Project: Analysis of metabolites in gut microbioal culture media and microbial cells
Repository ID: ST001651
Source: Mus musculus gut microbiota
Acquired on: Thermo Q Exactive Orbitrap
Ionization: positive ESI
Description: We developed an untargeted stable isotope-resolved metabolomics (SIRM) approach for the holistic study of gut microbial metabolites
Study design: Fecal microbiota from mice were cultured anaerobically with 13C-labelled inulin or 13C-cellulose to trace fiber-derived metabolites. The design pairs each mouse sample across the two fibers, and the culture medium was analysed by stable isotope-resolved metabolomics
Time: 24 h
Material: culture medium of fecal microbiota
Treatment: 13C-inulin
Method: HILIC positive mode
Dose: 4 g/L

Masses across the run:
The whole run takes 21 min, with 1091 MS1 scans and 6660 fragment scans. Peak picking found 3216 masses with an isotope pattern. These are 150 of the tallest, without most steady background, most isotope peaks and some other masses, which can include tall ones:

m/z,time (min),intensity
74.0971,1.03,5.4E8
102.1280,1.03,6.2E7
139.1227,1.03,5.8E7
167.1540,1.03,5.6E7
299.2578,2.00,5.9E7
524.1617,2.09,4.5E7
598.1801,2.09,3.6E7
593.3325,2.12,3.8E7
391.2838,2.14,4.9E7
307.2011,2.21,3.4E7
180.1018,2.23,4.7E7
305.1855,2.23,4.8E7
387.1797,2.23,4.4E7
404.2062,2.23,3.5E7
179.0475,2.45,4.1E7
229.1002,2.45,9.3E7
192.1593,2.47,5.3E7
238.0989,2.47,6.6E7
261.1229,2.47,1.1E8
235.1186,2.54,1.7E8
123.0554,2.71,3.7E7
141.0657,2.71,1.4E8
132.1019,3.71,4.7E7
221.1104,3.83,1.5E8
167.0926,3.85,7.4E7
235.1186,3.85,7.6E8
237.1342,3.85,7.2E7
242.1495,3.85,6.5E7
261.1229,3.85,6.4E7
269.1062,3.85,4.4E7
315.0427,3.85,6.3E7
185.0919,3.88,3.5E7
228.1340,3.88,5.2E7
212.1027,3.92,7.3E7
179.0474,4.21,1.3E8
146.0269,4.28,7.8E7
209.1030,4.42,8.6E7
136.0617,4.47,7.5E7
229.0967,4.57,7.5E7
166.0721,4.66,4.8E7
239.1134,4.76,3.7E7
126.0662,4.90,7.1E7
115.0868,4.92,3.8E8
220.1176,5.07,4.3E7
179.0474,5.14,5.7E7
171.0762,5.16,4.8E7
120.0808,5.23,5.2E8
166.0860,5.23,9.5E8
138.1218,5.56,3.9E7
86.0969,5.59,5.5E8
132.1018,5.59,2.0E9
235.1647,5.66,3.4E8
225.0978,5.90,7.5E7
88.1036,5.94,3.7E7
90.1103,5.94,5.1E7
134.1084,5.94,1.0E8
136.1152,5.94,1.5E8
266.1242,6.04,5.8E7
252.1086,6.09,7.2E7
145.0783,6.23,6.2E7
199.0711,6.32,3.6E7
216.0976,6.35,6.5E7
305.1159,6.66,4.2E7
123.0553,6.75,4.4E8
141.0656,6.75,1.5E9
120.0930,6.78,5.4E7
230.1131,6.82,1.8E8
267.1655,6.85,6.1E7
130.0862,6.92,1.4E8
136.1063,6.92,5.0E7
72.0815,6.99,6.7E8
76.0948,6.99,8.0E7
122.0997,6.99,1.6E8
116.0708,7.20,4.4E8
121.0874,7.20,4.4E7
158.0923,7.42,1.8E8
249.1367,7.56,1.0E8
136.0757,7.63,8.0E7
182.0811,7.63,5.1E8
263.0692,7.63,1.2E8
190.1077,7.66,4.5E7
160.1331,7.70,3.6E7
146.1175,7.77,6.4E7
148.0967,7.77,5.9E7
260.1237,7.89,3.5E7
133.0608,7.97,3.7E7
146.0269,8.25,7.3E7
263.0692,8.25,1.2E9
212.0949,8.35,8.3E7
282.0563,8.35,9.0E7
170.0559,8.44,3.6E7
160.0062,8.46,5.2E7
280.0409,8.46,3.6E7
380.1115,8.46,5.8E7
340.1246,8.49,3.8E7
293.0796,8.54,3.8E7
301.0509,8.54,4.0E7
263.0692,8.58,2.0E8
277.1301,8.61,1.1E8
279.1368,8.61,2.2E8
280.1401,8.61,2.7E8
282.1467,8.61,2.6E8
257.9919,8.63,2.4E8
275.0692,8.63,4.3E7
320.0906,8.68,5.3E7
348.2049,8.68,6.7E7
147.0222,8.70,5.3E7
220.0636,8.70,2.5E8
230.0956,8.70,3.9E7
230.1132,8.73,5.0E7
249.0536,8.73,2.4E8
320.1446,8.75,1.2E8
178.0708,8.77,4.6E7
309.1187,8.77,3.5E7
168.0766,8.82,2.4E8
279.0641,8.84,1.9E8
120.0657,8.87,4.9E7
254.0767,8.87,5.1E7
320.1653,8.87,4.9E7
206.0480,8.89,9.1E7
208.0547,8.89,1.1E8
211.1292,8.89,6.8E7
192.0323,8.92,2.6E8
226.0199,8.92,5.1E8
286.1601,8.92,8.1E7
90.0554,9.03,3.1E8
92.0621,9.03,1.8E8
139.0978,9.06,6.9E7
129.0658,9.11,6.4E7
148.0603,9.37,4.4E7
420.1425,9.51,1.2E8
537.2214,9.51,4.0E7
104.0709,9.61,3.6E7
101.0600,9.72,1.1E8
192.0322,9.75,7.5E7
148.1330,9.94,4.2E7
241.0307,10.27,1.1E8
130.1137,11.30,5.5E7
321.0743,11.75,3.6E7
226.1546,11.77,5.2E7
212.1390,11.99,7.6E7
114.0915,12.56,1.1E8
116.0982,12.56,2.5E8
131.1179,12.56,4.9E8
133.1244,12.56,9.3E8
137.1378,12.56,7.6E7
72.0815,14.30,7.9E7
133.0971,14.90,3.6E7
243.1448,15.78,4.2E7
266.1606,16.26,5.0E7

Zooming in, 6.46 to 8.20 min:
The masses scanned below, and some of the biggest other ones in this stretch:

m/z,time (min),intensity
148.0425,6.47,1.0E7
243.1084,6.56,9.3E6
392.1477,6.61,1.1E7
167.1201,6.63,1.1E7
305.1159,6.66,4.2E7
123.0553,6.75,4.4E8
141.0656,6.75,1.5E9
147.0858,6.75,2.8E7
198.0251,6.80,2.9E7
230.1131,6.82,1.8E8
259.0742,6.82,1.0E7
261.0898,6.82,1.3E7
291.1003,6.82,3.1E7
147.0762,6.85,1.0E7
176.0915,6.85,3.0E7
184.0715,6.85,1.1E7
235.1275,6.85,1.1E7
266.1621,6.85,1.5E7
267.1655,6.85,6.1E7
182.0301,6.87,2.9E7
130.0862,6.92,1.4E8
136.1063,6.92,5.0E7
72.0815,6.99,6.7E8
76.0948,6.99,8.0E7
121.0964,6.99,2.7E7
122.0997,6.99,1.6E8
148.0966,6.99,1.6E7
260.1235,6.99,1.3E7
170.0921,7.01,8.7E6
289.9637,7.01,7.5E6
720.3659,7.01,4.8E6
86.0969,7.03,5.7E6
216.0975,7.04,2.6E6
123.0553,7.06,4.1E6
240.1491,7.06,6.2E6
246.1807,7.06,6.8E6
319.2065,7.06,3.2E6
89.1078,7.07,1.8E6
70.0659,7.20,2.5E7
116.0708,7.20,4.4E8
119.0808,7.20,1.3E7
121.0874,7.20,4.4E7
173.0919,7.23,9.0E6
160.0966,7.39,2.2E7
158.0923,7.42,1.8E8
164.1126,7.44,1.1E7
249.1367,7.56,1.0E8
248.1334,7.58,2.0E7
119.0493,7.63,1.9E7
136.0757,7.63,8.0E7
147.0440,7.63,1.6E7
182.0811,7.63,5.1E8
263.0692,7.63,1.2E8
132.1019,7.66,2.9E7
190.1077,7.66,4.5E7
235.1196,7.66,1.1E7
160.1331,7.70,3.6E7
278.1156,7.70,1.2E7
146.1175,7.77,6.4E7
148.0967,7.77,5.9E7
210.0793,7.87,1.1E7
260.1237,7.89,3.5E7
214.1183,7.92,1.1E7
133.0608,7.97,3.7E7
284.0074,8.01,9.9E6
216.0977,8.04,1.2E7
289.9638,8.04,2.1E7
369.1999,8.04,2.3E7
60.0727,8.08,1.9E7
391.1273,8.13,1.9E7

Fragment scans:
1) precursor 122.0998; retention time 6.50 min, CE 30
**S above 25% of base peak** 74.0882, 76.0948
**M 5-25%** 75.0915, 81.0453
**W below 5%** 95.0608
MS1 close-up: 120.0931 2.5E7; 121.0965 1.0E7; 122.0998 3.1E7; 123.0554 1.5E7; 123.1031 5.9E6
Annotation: Neutral losses: CH2O2 to 76.0948.

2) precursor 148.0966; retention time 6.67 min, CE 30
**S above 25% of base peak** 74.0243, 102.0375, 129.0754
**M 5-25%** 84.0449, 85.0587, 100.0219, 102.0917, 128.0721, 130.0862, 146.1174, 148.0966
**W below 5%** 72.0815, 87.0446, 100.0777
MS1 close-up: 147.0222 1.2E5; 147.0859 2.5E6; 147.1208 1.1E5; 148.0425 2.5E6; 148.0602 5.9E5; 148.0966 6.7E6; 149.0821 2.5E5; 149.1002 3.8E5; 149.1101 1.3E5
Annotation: Neutral losses: H2O to 130.0862. The ion is C6H14NO3+.

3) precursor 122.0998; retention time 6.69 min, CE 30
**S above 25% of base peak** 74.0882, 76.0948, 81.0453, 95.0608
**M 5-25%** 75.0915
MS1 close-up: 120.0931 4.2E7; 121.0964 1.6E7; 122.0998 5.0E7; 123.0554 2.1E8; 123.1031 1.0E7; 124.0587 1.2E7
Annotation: Neutral losses: CH2O2 to 76.0948.

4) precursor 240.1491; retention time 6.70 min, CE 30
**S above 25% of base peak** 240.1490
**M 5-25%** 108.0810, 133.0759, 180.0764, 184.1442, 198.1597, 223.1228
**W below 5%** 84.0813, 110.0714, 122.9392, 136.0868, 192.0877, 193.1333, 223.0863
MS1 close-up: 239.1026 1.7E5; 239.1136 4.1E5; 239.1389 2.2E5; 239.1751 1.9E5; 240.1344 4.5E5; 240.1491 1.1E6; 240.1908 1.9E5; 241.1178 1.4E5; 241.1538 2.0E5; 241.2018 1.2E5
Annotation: Neutral losses: NH3 to 223.1228. Ion formula probably C15H18N3+.

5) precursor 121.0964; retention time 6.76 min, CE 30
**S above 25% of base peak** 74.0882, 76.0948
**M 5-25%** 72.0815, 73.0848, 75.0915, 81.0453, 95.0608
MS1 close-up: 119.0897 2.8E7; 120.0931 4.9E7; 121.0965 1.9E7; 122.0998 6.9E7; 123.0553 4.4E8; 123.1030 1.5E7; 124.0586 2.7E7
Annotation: Low-mass fragments fit 72.0815 C4H10N+.

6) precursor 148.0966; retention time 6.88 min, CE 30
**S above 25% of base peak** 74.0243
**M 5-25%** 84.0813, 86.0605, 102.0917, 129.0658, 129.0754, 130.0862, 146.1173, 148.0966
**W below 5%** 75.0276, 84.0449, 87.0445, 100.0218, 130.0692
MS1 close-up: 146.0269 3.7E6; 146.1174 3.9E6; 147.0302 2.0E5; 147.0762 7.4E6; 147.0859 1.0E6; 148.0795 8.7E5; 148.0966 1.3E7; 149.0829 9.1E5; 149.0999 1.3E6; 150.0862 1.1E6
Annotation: The ion is C6H14NO3+. Likely class: Carboxylic acids and derivatives.

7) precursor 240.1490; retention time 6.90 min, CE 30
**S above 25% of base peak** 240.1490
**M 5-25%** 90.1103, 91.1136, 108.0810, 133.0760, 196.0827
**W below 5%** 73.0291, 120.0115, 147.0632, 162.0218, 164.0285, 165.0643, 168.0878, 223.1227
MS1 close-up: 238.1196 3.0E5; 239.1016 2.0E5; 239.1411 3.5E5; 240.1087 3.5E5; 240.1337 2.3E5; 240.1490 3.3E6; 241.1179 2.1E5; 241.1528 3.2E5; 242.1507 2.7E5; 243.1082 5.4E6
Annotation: Neutral losses: NH3 to 223.1227. Tentatively Ditolylguanidine, Cc1ccccc1N=C(N)Nc1ccccc1C (C15H17N3, [M+H]+).

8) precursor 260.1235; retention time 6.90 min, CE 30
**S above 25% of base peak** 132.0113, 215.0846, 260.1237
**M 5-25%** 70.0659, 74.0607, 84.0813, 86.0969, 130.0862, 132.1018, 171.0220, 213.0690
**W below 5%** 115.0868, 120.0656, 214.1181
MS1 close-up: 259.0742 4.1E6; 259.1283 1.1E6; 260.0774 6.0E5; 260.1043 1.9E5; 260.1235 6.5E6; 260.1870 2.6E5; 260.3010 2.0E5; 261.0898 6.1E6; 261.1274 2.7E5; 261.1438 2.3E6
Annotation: Neutral losses: CH2O2 to 214.1181. Ion formula probably C10H18N3O5+. The call may need more than this one scan.

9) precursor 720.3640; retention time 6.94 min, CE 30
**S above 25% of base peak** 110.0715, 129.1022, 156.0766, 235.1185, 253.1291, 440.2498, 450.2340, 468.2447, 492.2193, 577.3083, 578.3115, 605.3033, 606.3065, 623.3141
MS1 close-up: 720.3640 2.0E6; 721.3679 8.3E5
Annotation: Likely formula C32H49N9O10 ([M+H]+, ion C32H50N9O10+). Likely class: Polypeptides.

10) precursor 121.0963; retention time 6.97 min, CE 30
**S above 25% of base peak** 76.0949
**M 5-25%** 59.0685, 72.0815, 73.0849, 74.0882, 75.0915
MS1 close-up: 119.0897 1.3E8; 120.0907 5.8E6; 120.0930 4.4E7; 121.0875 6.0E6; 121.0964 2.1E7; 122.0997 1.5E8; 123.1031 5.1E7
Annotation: Neutral losses: CH2O2 to 75.0915. Low-mass fragments fit 75.0915 C3H11N2+, 72.0815 C4H10N+.

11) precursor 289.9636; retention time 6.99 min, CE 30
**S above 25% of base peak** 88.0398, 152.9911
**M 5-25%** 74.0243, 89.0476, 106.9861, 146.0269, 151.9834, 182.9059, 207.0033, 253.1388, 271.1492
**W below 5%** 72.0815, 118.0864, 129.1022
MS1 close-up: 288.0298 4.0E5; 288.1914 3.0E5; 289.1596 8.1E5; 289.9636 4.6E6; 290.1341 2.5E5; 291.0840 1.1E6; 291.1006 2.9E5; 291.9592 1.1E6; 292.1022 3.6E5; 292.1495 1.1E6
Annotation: Low-mass fragments fit 88.0398 C3H6NO2+, 74.0243 C2H4NO2+.

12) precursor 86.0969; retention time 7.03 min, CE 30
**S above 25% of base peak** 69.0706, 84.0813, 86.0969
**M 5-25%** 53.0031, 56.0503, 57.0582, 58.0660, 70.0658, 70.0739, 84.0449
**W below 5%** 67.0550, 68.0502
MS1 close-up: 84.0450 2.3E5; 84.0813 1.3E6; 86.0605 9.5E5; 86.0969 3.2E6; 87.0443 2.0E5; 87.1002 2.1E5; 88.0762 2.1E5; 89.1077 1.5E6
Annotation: Neutral losses: NH3 to 69.0706, C2H4 to 58.0660. Likely formula C5H11N ([M+H]+, ion C5H12N+).
Ranked candidates for C5H11N [M+H]+:
  Piperidine, C1CCNCC1: 19%
  Cyclopentylamine, NC1CCCC1: 6%
  something else: 75%

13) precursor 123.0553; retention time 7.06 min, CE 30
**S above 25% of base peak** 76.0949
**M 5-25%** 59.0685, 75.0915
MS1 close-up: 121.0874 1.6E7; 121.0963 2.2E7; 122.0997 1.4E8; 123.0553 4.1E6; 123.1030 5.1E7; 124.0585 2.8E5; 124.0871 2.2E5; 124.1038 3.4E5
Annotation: Ion formula probably C6H7N2O+. A better scan would help confirm this. Some main peaks are unassigned, so the spectrum may be mixed. The spectrum may be mixed.

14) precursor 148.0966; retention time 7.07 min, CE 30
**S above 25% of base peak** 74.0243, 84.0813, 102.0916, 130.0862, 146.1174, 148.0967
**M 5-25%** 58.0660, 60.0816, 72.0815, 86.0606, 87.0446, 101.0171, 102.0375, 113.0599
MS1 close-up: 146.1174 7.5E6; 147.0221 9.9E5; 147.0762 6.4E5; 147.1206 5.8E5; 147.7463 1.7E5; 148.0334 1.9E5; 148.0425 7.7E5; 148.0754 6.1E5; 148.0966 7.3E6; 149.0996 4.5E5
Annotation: Fragments: 130.0862 C6H12NO2+, 102.0916 C5H12NO+, 84.0813 C5H10N+, 74.0243 C2H4NO2+. The ion is C6H14NO3+. Likely class: Carboxylic acids and derivatives.

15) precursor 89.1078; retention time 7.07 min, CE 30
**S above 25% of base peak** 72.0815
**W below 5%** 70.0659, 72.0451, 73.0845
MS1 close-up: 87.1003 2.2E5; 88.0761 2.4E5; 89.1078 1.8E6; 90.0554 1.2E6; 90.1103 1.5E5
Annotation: Neutral losses: NH3 to 72.0815. Likely formula C4H12N2 ([M+H]+, ion C4H13N2+). Likely class: Organonitrogen compounds.
Ranked candidates for C4H12N2 [M+H]+:
  Putrescine, NCCCCN: 11%
  1,1-Dimethylethylenediamine, CN(C)CCN: 5%
  N-Ethylethylenediamine, CCNCCN: 3%
  something else: 81%

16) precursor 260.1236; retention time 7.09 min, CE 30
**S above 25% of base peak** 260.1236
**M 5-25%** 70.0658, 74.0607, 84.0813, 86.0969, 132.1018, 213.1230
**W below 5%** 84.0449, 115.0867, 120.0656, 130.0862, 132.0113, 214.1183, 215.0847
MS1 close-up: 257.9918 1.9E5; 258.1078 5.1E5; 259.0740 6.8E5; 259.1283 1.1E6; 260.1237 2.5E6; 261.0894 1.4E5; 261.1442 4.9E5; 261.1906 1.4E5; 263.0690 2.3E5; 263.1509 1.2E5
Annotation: Ion formula probably C10H18N3O5+.

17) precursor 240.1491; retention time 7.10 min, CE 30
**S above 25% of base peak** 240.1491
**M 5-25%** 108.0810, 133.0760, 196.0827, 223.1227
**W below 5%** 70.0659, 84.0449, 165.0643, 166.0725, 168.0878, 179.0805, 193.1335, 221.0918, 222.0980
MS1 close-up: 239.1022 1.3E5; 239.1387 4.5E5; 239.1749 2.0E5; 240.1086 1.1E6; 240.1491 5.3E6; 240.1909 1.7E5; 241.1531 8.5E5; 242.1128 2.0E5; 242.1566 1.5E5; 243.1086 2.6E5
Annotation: Neutral losses: NH3 to 223.1227. Likely Ditolylguanidine, Cc1ccccc1N=C(N)Nc1ccccc1C or a close isomer (C15H17N3, [M+H]+).
Ranked candidates for C15H17N3 [M+H]+:
  Ditolylguanidine, Cc1ccccc1N=C(N)Nc1ccccc1C: 30%
  something else: 70%

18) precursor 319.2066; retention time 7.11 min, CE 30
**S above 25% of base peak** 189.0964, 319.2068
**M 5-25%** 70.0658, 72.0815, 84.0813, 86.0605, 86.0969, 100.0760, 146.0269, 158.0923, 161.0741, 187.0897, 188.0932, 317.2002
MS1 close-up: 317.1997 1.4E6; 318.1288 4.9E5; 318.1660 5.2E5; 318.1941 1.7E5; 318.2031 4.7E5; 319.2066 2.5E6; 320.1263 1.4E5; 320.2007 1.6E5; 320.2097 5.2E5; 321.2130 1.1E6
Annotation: Low-mass fragments fit 100.0760 C5H10NO+, 86.0969 C5H12N+, 86.0605 C4H8NO+, 84.0813 C5H10N+, 72.0815 C4H10N+. Often a marker: 86.0969 (leucine or isoleucine immonium), 84.0813 (lysine or pipecolate immonium); isomers are possible.

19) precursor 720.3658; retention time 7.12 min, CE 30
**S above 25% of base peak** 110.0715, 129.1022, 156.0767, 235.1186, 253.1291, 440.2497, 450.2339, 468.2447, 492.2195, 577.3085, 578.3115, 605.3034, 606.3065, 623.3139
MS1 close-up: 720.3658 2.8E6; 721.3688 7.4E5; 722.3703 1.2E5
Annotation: Peaks explained: 605.3034 C27H41N8O8+, 577.3085 C26H41N8O7+. Likely formula C32H49N9O10 ([M+H]+, ion C32H50N9O10+). Likely class: Polypeptides.

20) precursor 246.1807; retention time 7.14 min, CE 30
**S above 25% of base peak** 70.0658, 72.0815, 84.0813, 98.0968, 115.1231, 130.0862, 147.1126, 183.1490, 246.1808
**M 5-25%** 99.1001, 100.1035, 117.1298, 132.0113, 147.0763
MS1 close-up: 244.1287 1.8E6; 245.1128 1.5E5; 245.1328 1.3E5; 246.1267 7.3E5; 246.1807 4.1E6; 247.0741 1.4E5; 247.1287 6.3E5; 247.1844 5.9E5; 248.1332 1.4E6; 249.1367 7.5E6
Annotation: Likely formula C11H23N3O3 ([M+H]+, ion C11H24N3O3+). Likely class: Carboxylic acids and derivatives.

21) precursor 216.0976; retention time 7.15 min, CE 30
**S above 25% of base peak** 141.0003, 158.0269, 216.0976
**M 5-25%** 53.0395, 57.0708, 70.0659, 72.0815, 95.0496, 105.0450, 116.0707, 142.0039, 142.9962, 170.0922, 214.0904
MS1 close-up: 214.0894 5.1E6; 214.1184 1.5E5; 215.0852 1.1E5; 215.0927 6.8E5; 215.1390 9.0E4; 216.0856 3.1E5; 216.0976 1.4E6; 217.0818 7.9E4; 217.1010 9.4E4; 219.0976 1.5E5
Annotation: Neutral losses: CH2O2 to 170.0922. Ion formula probably C8H14N3O4+. The call may need more than this one scan.

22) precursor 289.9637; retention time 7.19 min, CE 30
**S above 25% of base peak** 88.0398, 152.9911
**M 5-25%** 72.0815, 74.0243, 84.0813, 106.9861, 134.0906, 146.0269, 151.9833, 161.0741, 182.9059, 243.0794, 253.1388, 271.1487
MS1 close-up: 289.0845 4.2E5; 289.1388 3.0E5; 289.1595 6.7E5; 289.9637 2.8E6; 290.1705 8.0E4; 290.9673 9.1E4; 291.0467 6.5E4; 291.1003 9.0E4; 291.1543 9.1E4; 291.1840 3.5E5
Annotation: Low-mass fragments fit 88.0398 C3H6NO2+, 84.0813 C5H10N+, 74.0243 C2H4NO2+, 72.0815 C4H10N+.

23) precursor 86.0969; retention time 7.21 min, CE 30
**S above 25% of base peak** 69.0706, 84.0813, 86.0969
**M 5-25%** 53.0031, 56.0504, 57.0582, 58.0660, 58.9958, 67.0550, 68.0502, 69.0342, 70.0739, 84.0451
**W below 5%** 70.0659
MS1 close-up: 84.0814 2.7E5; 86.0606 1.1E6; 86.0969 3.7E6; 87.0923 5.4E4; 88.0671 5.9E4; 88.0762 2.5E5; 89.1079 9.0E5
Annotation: Neutral losses: NH3 to 69.0706, C2H4 to 58.0660. Fragment formulas: 70.0659 C4H8N+, 69.0706 C5H9+, 58.0660 C3H8N+, 56.0504 C3H6N+. Likely formula C5H11N ([M+H]+, ion C5H12N+).
Ranked candidates for C5H11N [M+H]+:
  Piperidine, C1CCNCC1: 19%
  Cyclopentylamine, NC1CCCC1: 6%
  something else: 75%

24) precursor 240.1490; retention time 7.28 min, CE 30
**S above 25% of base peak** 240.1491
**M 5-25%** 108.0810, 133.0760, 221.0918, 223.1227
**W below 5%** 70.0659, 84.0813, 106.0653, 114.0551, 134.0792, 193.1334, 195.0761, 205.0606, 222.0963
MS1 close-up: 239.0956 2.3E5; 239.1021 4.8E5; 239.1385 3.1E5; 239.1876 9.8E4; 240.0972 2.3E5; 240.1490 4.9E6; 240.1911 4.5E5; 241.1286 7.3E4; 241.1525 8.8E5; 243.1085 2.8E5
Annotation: Neutral losses: NH3 to 223.1227. Likely Ditolylguanidine, Cc1ccccc1N=C(N)Nc1ccccc1C or a close isomer (C15H17N3, [M+H]+). Likely class: Benzene and substituted derivatives.
Ranked candidates for C15H17N3 [M+H]+:
  Ditolylguanidine, Cc1ccccc1N=C(N)Nc1ccccc1C: 31%
  something else: 69%

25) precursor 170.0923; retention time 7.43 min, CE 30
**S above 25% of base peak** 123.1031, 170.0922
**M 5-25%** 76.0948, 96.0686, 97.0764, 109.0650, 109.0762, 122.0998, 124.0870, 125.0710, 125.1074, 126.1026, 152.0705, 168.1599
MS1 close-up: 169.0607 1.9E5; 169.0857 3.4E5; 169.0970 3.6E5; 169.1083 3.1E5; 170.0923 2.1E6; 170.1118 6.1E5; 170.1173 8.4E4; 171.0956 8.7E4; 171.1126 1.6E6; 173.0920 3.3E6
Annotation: Neutral losses: CO2 to 126.1026, CH3NO to 125.0710, CH2O2 to 124.0870. Likely formula C7H11N3O2 ([M+H]+, ion C7H12N3O2+).
Ranked candidates for C7H11N3O2 [M+H]+:
  3-methylhistidine, Cn1cncc1CC(N)C(=O)O: 14%
  1-Methyl-L-histidine, Cn1cnc(CC(N)C(=O)O)c1: 10%
  something else: 76%

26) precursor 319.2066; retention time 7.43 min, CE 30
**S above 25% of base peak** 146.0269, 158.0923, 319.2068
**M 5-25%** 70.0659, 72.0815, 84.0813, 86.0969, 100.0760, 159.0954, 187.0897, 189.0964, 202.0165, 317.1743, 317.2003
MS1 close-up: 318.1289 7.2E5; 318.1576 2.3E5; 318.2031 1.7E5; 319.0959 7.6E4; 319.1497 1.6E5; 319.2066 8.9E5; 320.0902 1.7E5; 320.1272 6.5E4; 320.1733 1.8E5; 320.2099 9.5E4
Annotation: Low-mass fragments fit 100.0760 C5H10NO+, 86.0969 C5H12N+, 84.0813 C5H10N+, 72.0815 C4H10N+, 70.0659 C4H8N+.

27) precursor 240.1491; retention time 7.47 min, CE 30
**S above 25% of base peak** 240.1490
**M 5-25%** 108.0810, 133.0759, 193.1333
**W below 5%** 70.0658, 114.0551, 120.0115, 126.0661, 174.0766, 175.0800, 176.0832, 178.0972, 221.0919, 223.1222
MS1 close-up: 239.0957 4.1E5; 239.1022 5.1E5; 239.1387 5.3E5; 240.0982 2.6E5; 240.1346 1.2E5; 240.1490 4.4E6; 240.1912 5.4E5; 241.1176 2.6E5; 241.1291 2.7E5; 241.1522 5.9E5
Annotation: Neutral losses: NH3 to 223.1222. Likely Ditolylguanidine, Cc1ccccc1N=C(N)Nc1ccccc1C or a close isomer (C15H17N3, [M+H]+).

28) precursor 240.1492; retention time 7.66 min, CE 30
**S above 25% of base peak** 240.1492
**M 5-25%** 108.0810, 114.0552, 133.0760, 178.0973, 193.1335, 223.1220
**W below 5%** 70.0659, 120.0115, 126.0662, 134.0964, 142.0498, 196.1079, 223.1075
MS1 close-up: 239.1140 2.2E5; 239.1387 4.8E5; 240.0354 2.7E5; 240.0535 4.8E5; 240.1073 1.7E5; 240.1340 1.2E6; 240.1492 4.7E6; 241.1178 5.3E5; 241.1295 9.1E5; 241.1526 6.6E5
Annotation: Tentatively Ditolylguanidine, Cc1ccccc1N=C(N)Nc1ccccc1C (C15H17N3, [M+H]+).

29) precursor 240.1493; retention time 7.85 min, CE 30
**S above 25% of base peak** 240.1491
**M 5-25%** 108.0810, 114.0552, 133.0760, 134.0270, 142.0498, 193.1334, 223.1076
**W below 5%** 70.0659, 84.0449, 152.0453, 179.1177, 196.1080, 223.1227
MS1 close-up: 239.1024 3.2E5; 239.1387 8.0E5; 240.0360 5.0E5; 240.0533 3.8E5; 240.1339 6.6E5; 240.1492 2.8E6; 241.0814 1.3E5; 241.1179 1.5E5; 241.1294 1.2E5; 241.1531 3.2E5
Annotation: Neutral losses: NH3 to 223.1227. Assigned product ions: 133.0760 C8H9N2+, 108.0810 C7H10N+. Ion formula probably C15H18N3+.

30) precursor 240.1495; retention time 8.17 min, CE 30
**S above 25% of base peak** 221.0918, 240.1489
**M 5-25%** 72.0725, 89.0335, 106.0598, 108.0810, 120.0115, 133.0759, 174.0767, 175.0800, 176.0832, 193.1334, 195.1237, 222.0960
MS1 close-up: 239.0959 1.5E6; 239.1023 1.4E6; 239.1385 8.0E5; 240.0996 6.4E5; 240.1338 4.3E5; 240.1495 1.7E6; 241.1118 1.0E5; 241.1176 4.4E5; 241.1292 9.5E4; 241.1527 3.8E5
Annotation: Ion formula probably C15H18N3+. The call may need more than this one scan.

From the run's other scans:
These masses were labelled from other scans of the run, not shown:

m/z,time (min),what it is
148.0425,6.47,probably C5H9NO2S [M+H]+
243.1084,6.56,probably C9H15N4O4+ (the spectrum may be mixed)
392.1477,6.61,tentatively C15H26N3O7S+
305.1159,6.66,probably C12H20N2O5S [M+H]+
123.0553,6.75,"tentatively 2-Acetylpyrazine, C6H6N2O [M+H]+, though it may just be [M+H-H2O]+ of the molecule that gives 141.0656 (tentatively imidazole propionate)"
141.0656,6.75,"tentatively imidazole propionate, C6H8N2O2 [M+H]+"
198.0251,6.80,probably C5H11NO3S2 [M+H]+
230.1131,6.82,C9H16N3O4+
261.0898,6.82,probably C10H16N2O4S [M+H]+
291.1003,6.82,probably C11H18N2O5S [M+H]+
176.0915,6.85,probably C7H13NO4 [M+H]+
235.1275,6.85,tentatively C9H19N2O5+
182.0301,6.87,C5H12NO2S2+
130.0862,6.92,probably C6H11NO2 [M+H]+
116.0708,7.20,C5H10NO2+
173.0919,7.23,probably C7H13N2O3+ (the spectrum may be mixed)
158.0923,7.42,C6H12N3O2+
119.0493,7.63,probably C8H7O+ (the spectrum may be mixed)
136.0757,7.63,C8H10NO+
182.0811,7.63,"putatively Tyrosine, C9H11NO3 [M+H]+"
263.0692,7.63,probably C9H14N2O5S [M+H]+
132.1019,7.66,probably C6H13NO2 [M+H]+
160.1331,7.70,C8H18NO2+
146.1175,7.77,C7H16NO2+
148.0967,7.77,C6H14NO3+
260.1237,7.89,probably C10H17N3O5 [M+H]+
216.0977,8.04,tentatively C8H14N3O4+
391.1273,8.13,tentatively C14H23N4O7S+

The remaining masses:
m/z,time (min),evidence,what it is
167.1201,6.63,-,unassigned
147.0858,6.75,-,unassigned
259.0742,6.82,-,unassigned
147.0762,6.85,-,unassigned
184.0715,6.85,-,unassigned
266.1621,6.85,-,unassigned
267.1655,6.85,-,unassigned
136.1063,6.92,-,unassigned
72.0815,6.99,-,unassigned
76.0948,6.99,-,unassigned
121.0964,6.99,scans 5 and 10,unassigned
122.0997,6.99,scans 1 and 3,unassigned
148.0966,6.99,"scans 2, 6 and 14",probably C6H14NO3+
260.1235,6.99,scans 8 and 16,tentatively C10H18N3O5+
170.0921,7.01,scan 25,probably C7H11N3O2 [M+H]+
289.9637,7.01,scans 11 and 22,unassigned
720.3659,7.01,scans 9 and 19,probably C32H49N9O10 [M+H]+
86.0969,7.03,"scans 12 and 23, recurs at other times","probably C5H11N [M+H]+ (perhaps background, or a peak's tail)"
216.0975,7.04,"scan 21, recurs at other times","tentatively C8H14N3O4+ (perhaps background, or a peak's tail)"
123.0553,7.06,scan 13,tentatively C6H7N2O+ (the spectrum may be mixed)
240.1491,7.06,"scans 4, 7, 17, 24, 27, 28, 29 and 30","likely Ditolylguanidine or an isomer, C15H17N3 [M+H]+, usually a lab contaminant"
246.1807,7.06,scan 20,probably C11H23N3O3 [M+H]+
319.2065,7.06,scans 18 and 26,unassigned
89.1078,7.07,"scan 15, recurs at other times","probably C4H12N2 [M+H]+ (perhaps background, or a peak's tail)"
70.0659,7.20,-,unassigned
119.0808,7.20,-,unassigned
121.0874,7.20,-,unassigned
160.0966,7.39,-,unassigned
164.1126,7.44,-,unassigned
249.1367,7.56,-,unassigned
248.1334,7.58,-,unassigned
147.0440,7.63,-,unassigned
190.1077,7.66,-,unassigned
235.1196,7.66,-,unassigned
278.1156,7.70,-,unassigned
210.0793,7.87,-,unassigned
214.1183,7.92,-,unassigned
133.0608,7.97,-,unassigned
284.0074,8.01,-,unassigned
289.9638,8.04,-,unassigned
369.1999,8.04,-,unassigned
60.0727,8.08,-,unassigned